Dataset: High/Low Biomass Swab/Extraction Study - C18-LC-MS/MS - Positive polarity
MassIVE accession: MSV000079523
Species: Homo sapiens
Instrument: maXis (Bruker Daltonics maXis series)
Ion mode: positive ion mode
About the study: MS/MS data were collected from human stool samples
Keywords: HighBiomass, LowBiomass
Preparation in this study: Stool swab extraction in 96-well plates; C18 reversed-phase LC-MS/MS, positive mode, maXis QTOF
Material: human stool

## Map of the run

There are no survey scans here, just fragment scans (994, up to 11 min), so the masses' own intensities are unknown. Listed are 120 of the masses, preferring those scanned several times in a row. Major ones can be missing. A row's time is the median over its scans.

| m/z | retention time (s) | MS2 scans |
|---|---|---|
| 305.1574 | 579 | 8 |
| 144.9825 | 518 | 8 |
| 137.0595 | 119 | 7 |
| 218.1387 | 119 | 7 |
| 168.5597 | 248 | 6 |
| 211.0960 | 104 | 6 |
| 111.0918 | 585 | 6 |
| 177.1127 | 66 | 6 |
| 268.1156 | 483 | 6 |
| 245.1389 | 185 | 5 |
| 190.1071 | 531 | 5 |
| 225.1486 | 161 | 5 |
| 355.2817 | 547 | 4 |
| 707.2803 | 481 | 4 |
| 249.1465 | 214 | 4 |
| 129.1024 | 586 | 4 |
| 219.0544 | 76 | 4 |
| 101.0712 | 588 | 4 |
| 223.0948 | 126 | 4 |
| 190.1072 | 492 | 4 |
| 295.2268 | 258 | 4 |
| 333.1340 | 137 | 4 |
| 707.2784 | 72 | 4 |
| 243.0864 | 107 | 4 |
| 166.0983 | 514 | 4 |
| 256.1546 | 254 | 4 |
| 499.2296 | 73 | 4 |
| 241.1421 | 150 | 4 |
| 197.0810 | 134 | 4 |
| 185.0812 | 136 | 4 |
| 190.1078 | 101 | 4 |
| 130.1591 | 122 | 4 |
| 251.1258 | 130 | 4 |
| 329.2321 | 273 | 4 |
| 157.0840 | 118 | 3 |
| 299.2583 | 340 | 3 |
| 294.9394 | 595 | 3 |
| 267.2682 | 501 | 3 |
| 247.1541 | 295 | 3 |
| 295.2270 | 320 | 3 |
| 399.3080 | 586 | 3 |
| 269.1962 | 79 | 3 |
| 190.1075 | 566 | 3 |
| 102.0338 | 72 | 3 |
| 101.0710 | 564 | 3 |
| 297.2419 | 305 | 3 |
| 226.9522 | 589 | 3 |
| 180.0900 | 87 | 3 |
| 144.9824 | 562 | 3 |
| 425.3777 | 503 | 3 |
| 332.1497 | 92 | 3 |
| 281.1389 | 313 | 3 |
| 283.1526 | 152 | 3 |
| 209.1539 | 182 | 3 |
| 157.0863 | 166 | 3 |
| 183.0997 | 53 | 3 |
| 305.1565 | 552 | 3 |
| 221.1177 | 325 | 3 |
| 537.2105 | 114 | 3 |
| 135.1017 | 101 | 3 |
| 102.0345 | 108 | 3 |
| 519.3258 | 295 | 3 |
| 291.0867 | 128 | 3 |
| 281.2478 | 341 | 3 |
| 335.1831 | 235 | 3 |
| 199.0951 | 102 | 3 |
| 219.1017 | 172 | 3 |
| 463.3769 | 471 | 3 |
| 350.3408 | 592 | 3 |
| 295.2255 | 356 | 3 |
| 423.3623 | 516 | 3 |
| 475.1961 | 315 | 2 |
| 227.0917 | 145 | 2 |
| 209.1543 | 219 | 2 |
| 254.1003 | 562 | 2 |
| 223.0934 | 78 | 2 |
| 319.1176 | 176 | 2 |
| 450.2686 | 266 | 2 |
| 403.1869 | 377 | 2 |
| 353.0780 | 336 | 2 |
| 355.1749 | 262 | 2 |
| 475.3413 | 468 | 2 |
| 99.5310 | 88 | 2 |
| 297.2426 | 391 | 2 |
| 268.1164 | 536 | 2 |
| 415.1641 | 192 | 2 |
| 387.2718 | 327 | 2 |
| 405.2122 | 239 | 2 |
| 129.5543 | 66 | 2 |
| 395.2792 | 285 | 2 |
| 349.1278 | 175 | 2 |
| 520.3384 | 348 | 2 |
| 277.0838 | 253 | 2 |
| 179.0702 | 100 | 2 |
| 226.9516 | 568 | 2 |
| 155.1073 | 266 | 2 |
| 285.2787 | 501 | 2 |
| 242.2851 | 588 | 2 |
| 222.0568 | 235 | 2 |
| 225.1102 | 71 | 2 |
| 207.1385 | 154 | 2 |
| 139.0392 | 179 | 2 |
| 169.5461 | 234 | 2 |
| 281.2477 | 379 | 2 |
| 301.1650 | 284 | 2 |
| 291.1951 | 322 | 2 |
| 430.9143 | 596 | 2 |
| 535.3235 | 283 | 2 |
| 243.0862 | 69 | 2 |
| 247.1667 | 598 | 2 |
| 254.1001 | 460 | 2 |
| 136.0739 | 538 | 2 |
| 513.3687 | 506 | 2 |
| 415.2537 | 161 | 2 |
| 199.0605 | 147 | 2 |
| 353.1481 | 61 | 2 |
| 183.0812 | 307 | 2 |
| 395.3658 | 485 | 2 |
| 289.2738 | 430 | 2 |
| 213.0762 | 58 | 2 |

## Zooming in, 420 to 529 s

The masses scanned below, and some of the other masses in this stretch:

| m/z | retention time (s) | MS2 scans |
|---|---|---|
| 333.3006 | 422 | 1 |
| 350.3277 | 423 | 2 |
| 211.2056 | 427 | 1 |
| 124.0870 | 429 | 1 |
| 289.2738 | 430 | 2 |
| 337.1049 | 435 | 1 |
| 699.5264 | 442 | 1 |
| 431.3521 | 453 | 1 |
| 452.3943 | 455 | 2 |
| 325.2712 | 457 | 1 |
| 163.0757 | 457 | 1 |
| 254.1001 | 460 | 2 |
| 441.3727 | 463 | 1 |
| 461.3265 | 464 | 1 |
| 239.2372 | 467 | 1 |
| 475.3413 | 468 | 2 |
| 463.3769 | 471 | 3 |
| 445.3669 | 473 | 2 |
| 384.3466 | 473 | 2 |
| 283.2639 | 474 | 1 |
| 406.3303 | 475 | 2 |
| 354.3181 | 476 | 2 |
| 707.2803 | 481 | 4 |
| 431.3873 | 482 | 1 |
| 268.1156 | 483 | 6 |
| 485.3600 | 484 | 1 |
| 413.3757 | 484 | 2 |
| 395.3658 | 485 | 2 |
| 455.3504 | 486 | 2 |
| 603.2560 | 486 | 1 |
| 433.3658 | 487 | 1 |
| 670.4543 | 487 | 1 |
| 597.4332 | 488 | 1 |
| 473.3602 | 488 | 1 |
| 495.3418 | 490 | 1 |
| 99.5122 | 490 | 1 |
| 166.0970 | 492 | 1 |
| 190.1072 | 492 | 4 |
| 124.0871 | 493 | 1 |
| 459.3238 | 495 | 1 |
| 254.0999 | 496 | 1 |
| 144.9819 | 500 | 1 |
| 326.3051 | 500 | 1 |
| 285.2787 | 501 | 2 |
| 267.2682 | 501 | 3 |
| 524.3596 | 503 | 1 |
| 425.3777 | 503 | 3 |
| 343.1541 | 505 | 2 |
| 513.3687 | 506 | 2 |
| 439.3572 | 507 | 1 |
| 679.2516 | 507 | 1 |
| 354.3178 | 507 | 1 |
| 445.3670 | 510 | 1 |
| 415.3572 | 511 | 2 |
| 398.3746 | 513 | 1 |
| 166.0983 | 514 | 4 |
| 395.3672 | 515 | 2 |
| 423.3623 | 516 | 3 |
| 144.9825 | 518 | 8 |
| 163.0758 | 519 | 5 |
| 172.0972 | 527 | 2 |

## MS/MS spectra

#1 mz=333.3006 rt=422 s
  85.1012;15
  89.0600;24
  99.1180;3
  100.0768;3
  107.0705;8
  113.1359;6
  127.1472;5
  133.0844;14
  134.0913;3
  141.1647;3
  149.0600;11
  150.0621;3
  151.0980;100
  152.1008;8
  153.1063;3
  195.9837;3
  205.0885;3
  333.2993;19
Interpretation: Tentatively 2-[2-(2-tridecoxyethoxy)ethoxy]ethanol, CCCCCCCCCCCCCOCCOCCOCCO or a related isomer (C19H40O4, [M+H]+). Likely class: Organooxygen compounds.
Peak formulas, by exact mass:
  85.1012 = C6H13+
  107.0705 = C4H11O3+
  127.1472 = C9H19+
  151.0980 = C6H15O4+
  333.2993 = C19H41O4+ precursor
Possible structures for C19H40O4 [M+H]+ (probability):
  2-[2-(2-tridecoxyethoxy)ethoxy]ethanol, CCCCCCCCCCCCCOCCOCCOCCO, p=41%
  none of these, p=59%

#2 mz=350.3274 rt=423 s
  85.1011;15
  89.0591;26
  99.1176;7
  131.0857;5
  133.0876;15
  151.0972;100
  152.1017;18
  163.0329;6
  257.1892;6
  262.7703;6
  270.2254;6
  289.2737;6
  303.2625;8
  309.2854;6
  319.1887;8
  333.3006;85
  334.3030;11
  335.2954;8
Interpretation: Elutes with scan 1, and together they fit one molecule, C19H40O4, as [M+H]+ there and [M+NH4]+ here. So this ion is probably C19H44NO4+.
Peak formulas, by exact mass:
  85.1011 = C6H13+
  99.1176 = C7H15+
  151.0972 = C6H15O4+
  289.2737 = C17H37O3+
  333.3006 = C19H41O4+
Possible structures for C19H40O4 [M+NH4]+ (probability):
  2-[2-(2-tridecoxyethoxy)ethoxy]ethanol, CCCCCCCCCCCCCOCCOCCOCCO, p=50%
  2-[2-[2-(11-methyldodecoxy)ethoxy]ethoxy]ethanol, CC(C)CCCCCCCCCCOCCOCCOCCO, p=8%
  none of these, p=42%

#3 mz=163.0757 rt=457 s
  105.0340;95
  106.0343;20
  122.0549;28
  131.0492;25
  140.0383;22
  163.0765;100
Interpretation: Ion formula C10H11O2+; adduct and structure open. May be an in-source fragment.
Peak formulas, by exact mass:
  105.0340 = C7H5O+
  131.0492 = C9H7O+
  163.0765 = C10H11O2+ precursor

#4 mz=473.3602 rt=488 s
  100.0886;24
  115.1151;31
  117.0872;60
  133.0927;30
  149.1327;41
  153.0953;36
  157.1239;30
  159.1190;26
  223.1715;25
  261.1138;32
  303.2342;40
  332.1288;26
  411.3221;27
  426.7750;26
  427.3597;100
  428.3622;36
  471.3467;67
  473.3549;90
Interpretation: Fragments with one fitting formula: 157.1239 C9H17O2+, 149.1327 C11H17+. No confident formula. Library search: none.

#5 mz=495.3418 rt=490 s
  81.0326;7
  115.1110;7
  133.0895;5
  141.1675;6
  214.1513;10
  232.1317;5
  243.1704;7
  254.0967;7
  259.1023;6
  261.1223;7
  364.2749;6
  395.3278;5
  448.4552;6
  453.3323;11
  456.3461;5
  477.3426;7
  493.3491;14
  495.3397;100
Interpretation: Tentative composition C30H48NaO4+. Another ion of the same compound would help confirm this.

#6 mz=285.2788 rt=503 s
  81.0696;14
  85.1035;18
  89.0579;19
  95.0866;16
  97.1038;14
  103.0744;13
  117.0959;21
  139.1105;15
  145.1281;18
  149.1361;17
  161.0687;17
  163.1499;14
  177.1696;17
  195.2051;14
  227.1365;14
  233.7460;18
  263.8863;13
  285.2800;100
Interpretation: Tentative composition C18H37O2+. Much of the strong signal is not assigned to this ion.

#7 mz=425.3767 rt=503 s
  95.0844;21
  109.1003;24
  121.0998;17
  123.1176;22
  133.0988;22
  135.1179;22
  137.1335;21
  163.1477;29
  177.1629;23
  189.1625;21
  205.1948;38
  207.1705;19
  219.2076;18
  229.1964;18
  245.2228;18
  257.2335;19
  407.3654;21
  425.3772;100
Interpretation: Ion formula C30H49O+; adduct and structure open.
Peak formulas, by exact mass:
  95.0844 = C7H11+
  109.1003 = C8H13+
  121.0998 = C9H13+
  123.1176 = C9H15+
  135.1179 = C10H15+
  137.1335 = C10H17+
  163.1477 = C12H19+
  177.1629 = C13H21+
  189.1625 = C14H21+
  205.1948 = C15H25+
  229.1964 = C17H25+
  407.3654 = C30H47+
  425.3772 = C30H49O+ precursor
Possible structures for C30H48O [M+H]+ (probability):
  Urs-12-en-3-one, CC1CCC2(C)CCC3(C)C(=CCC4C5(C)CCC(=O)C(C)(C)C5CCC43C)C2C1C, p=7%
  Olean-12-en-3-one, CC1(C)CCC2(C)CCC3(C)C(=CCC4C5(C)CCC(=O)C(C)(C)C5CCC43C)C2C1, p=5%
  none of these, p=88%

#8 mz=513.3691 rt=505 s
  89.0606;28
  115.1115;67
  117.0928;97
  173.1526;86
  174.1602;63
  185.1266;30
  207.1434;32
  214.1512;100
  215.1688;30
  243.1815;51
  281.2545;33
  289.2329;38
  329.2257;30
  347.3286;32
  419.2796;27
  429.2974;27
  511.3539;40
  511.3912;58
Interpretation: Fragments with one fitting formula: 174.1602 C8H20N3O+, 89.0606 C4H9O2+. Possible markers: 89.0606 (polyethylene glycol unit). No confident formula. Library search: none.

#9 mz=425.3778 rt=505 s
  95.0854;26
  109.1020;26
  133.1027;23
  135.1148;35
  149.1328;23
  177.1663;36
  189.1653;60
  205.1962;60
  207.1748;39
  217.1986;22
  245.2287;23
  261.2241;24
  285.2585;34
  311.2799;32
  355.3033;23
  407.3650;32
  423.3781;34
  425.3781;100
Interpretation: Ion formula C30H49O+; adduct and structure open.
Peak formulas, by exact mass:
  95.0854 = C7H11+
  109.1020 = C8H13+
  133.1027 = C10H13+
  149.1328 = C11H17+
  189.1653 = C14H21+
  205.1962 = C15H25+
  207.1748 = C14H23O+
  245.2287 = C18H29+
  285.2585 = C21H33+
  355.3033 = C25H39O+
  407.3650 = C30H47+
  425.3781 = C30H49O+ precursor
Possible structures for C30H48O [M+H]+ (probability):
  CC1(C)CCC2(C)CCC3(C)C(=CC=C4C5(C)CCC(O)C(C)(C)C5CCC43C)C2C1, p=6%
  Urs-12-en-3-one, CC1CCC2(C)CCC3(C)C(=CCC4C5(C)CCC(=O)C(C)(C)C5CCC43C)C2C1C, p=5%
  none of these, p=89%

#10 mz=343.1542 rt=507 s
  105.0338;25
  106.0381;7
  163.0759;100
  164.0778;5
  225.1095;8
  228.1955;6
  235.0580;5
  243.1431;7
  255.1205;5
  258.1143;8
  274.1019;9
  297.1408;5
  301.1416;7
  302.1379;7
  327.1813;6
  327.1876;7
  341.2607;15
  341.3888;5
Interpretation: [M+H]+ of C20H22O5; best candidate, uncertain: Di(propylene glycol) dibenzoate, CC(COCC(C)OC(=O)c1ccccc1)OC(=O)c1ccccc1.
Peak formulas, by exact mass:
  105.0338 = C7H5O+
  163.0759 = C10H11O2+
  255.1205 = C13H19O5+
  301.1416 = C18H21O4+
Possible structures for C20H22O5 [M+H]+ (probability):
  Di(propylene glycol) dibenzoate, CC(COCC(C)OC(=O)c1ccccc1)OC(=O)c1ccccc1, p=54%
  2-(2-benzoyloxypropoxy)propyl benzoate, CC(COC(=O)c1ccccc1)OCC(C)OC(=O)c1ccccc1, p=8%
  3-(3-benzoyloxypropoxy)propyl benzoate, O=C(OCCCOCCCOC(=O)c1ccccc1)c1ccccc1, p=6%
  none of these, p=32%

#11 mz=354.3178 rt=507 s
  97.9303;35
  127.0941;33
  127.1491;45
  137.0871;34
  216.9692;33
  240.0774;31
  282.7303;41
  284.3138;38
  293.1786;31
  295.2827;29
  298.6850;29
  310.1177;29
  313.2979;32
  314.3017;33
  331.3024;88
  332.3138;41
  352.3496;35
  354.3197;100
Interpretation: Fragments with one fitting formula: 127.1491 C9H19+. No confident formula. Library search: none.

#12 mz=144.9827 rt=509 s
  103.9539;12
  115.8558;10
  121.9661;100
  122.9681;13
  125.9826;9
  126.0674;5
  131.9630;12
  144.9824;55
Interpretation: Likely inorganic or metal-containing ion.

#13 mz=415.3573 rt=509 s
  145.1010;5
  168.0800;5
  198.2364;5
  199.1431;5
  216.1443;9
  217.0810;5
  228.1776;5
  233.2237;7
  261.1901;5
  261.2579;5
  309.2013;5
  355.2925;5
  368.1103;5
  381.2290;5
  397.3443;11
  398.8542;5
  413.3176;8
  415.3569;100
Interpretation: Tentative composition C28H47O2+.

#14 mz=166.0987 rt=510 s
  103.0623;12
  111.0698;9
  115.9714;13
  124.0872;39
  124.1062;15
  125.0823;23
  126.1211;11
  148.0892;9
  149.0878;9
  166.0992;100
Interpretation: Tentative composition C8H12N3O+. This scan alone may not settle the call.

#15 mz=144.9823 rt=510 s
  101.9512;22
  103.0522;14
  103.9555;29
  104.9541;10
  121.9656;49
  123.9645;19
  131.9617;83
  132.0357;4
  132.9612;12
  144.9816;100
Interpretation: Reads as iron adduct ion (FeC3H7NO2+).

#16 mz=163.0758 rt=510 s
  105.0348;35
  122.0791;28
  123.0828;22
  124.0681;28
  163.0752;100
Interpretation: Tentative composition C10H11O2+. This scan alone may not settle the call.

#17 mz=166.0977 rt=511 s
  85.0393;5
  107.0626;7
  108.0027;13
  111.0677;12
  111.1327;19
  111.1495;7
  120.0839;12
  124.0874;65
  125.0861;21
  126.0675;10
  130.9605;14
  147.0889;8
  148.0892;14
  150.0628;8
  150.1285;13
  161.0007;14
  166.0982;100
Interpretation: Ion formula C8H12N3O+; adduct and structure open. This scan alone may not settle the call.

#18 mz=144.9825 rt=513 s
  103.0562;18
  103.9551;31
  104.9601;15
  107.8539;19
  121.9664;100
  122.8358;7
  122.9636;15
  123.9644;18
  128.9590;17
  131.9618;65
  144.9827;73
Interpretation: Likely inorganic or metal-containing ion.

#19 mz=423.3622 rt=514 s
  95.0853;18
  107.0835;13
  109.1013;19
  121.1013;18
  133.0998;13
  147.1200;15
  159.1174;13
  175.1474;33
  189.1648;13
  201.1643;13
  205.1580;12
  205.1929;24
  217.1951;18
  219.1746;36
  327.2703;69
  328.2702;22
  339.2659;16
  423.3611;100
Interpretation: Ion formula C30H47O+; adduct and structure open.
Peak formulas, by exact mass:
  95.0853 = C7H11+
  109.1013 = C8H13+
  121.1013 = C9H13+
  133.0998 = C10H13+
  159.1174 = C12H15+
  175.1474 = C13H19+
  189.1648 = C14H21+
  201.1643 = C15H21+
  205.1580 = C14H21O+
  217.1951 = C16H25+
  219.1746 = C15H23O+
  327.2703 = C23H35O+
  339.2659 = C24H35O+
  423.3611 = C30H47O+ precursor

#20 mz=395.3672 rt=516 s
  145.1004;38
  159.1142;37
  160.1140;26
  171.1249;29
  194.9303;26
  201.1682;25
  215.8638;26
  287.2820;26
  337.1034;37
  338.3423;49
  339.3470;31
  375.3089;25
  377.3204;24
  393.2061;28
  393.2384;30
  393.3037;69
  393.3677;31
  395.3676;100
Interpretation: Tentative composition C29H47+. This scan alone may not settle the call. Much of the strong signal is not assigned to this ion.

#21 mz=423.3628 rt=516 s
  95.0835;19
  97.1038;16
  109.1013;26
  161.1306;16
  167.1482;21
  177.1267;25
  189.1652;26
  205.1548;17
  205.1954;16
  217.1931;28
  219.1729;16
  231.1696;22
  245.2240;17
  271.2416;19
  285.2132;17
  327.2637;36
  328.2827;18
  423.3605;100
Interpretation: Tentative composition C30H47O+. This scan alone may not settle the call. Much of the strong signal is not assigned to this ion.

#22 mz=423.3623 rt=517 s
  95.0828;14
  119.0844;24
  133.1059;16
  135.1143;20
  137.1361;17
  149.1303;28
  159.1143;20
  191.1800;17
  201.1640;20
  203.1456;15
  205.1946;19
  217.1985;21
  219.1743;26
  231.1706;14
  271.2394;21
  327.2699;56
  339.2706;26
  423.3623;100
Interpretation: Tentative composition C30H47O+.

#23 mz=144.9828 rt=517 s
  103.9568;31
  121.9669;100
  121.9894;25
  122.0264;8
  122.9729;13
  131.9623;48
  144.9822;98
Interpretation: Reads as iron adduct ion (FeC3H7NO2+). This scan alone may not settle the call.

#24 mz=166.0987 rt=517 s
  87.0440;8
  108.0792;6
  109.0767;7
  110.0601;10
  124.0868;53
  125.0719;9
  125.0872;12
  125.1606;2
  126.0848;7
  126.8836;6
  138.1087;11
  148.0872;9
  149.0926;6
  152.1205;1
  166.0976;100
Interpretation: Ion C8H12N3O+, likely [M+H]+ of C8H11N3O; structure open. Likely class: Organonitrogen compounds.
Peak formulas, by exact mass:
  109.0767 = C6H9N2+
  110.0601 = C6H8NO+
  124.0868 = C6H10N3+
  125.0719 = C6H9N2O+
  148.0872 = C8H10N3+
  166.0976 = C8H12N3O+ precursor
Possible structures for C8H11N3O [M+H]+ (probability):
  N-(4,6-dimethylpyrimidin-2-yl)acetamide, CC(=O)Nc1nc(C)cc(C)n1, p=5%
  N-(2,5-dimethylpyrimidin-4-yl)acetamide, CC(=O)Nc1nc(C)ncc1C (in silico), p=5%
  none of these, p=90%

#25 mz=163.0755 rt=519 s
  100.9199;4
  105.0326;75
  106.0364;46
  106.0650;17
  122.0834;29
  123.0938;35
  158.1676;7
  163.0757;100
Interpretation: Ion C10H11O2+, likely [M+H]+ of C10H10O2; structure open.

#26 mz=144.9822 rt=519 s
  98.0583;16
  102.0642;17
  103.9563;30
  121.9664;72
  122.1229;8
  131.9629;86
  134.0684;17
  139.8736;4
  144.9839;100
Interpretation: Likely inorganic or metal-containing ion.

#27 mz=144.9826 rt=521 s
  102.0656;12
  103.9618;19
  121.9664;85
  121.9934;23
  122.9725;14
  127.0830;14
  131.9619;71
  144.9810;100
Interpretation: Reads as iron adduct ion (FeC3H7NO2+).

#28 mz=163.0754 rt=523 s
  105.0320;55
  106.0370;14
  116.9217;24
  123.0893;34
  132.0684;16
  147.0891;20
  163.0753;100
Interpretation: Ion C10H11O2+, likely [M+H]+ of C10H10O2; structure open.

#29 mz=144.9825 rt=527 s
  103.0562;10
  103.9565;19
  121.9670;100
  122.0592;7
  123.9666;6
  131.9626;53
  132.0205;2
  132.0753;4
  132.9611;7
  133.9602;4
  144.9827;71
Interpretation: Likely inorganic or metal-containing ion.

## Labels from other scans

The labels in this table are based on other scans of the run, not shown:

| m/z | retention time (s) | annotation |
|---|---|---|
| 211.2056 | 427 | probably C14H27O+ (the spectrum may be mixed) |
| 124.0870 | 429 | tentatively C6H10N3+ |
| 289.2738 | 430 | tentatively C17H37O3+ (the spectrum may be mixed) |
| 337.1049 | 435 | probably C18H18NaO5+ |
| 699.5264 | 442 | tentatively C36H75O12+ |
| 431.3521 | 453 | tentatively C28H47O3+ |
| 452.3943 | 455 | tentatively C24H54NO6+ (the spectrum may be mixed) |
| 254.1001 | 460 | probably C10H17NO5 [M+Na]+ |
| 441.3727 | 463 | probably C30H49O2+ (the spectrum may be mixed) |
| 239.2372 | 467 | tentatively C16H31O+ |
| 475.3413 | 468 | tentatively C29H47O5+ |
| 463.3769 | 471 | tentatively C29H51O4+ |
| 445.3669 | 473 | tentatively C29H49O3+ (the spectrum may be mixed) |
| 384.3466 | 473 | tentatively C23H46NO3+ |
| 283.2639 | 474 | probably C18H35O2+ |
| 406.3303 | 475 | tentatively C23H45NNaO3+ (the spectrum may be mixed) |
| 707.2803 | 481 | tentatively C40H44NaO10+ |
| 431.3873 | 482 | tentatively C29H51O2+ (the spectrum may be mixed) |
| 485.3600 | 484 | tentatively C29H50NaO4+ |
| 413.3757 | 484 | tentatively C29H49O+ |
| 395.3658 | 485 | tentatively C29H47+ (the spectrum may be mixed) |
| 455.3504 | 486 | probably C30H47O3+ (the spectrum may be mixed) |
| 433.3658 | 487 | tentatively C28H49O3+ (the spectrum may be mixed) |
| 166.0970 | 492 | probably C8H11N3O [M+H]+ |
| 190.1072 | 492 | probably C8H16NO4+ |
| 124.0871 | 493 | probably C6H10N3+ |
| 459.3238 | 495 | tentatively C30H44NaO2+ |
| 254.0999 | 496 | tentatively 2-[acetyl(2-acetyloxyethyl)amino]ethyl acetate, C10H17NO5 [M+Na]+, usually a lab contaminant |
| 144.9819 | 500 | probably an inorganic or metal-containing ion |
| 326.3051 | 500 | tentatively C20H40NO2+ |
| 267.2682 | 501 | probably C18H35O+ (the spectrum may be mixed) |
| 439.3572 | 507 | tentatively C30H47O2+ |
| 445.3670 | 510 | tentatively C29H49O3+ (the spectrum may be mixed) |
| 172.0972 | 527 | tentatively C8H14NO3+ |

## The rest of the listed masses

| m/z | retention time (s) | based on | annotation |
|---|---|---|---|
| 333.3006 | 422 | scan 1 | tentatively 2-[2-(2-tridecoxyethoxy)ethoxy]ethanol or an isomer, C19H40O4 [M+H]+, usually a lab contaminant |
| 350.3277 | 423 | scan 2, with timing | probably [M+NH4]+ of the molecule that gives 333.3006 (tentatively 2-[2-(2-tridecoxyethoxy)ethoxy]ethanol or an isomer), usually a lab contaminant |
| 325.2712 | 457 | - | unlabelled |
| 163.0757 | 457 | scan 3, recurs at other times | C10H11O2+ (perhaps background, or a peak's tail) |
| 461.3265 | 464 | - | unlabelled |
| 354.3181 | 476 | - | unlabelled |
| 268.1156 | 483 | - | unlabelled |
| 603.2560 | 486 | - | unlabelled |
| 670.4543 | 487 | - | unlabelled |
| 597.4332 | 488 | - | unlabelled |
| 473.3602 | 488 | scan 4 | unlabelled |
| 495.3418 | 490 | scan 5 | tentatively C30H48NaO4+ |
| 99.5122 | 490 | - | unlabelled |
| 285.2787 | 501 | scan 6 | tentatively C18H37O2+ (the spectrum may be mixed) |
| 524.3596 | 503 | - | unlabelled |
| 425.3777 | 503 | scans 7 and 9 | C30H49O+ |
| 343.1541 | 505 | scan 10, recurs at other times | tentatively Di(propylene glycol) dibenzoate, C20H22O5 [M+H]+, usually a lab contaminant (perhaps background, or a peak's tail) |
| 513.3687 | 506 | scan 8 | unlabelled |
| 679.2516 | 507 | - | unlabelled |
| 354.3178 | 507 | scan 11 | unlabelled |
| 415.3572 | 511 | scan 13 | tentatively C28H47O2+ |
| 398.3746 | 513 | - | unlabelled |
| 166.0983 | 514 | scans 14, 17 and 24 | probably C8H11N3O [M+H]+ |
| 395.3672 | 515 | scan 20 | tentatively C29H47+ (the spectrum may be mixed) |
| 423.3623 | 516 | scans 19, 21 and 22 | C30H47O+ |
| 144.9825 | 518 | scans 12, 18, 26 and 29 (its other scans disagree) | probably an inorganic or metal-containing ion |
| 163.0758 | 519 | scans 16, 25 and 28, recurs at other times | probably C10H10O2 [M+H]+ (perhaps background, or a peak's tail) |

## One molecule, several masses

- At 422 s, 2 masses probably come from one molecule, tentatively 2-[2-(2-tridecoxyethoxy)ethoxy]ethanol or an isomer (C19H40O4), usually a lab contaminant: 333.3006 [M+H]+ and 350.3277 [M+NH4]+.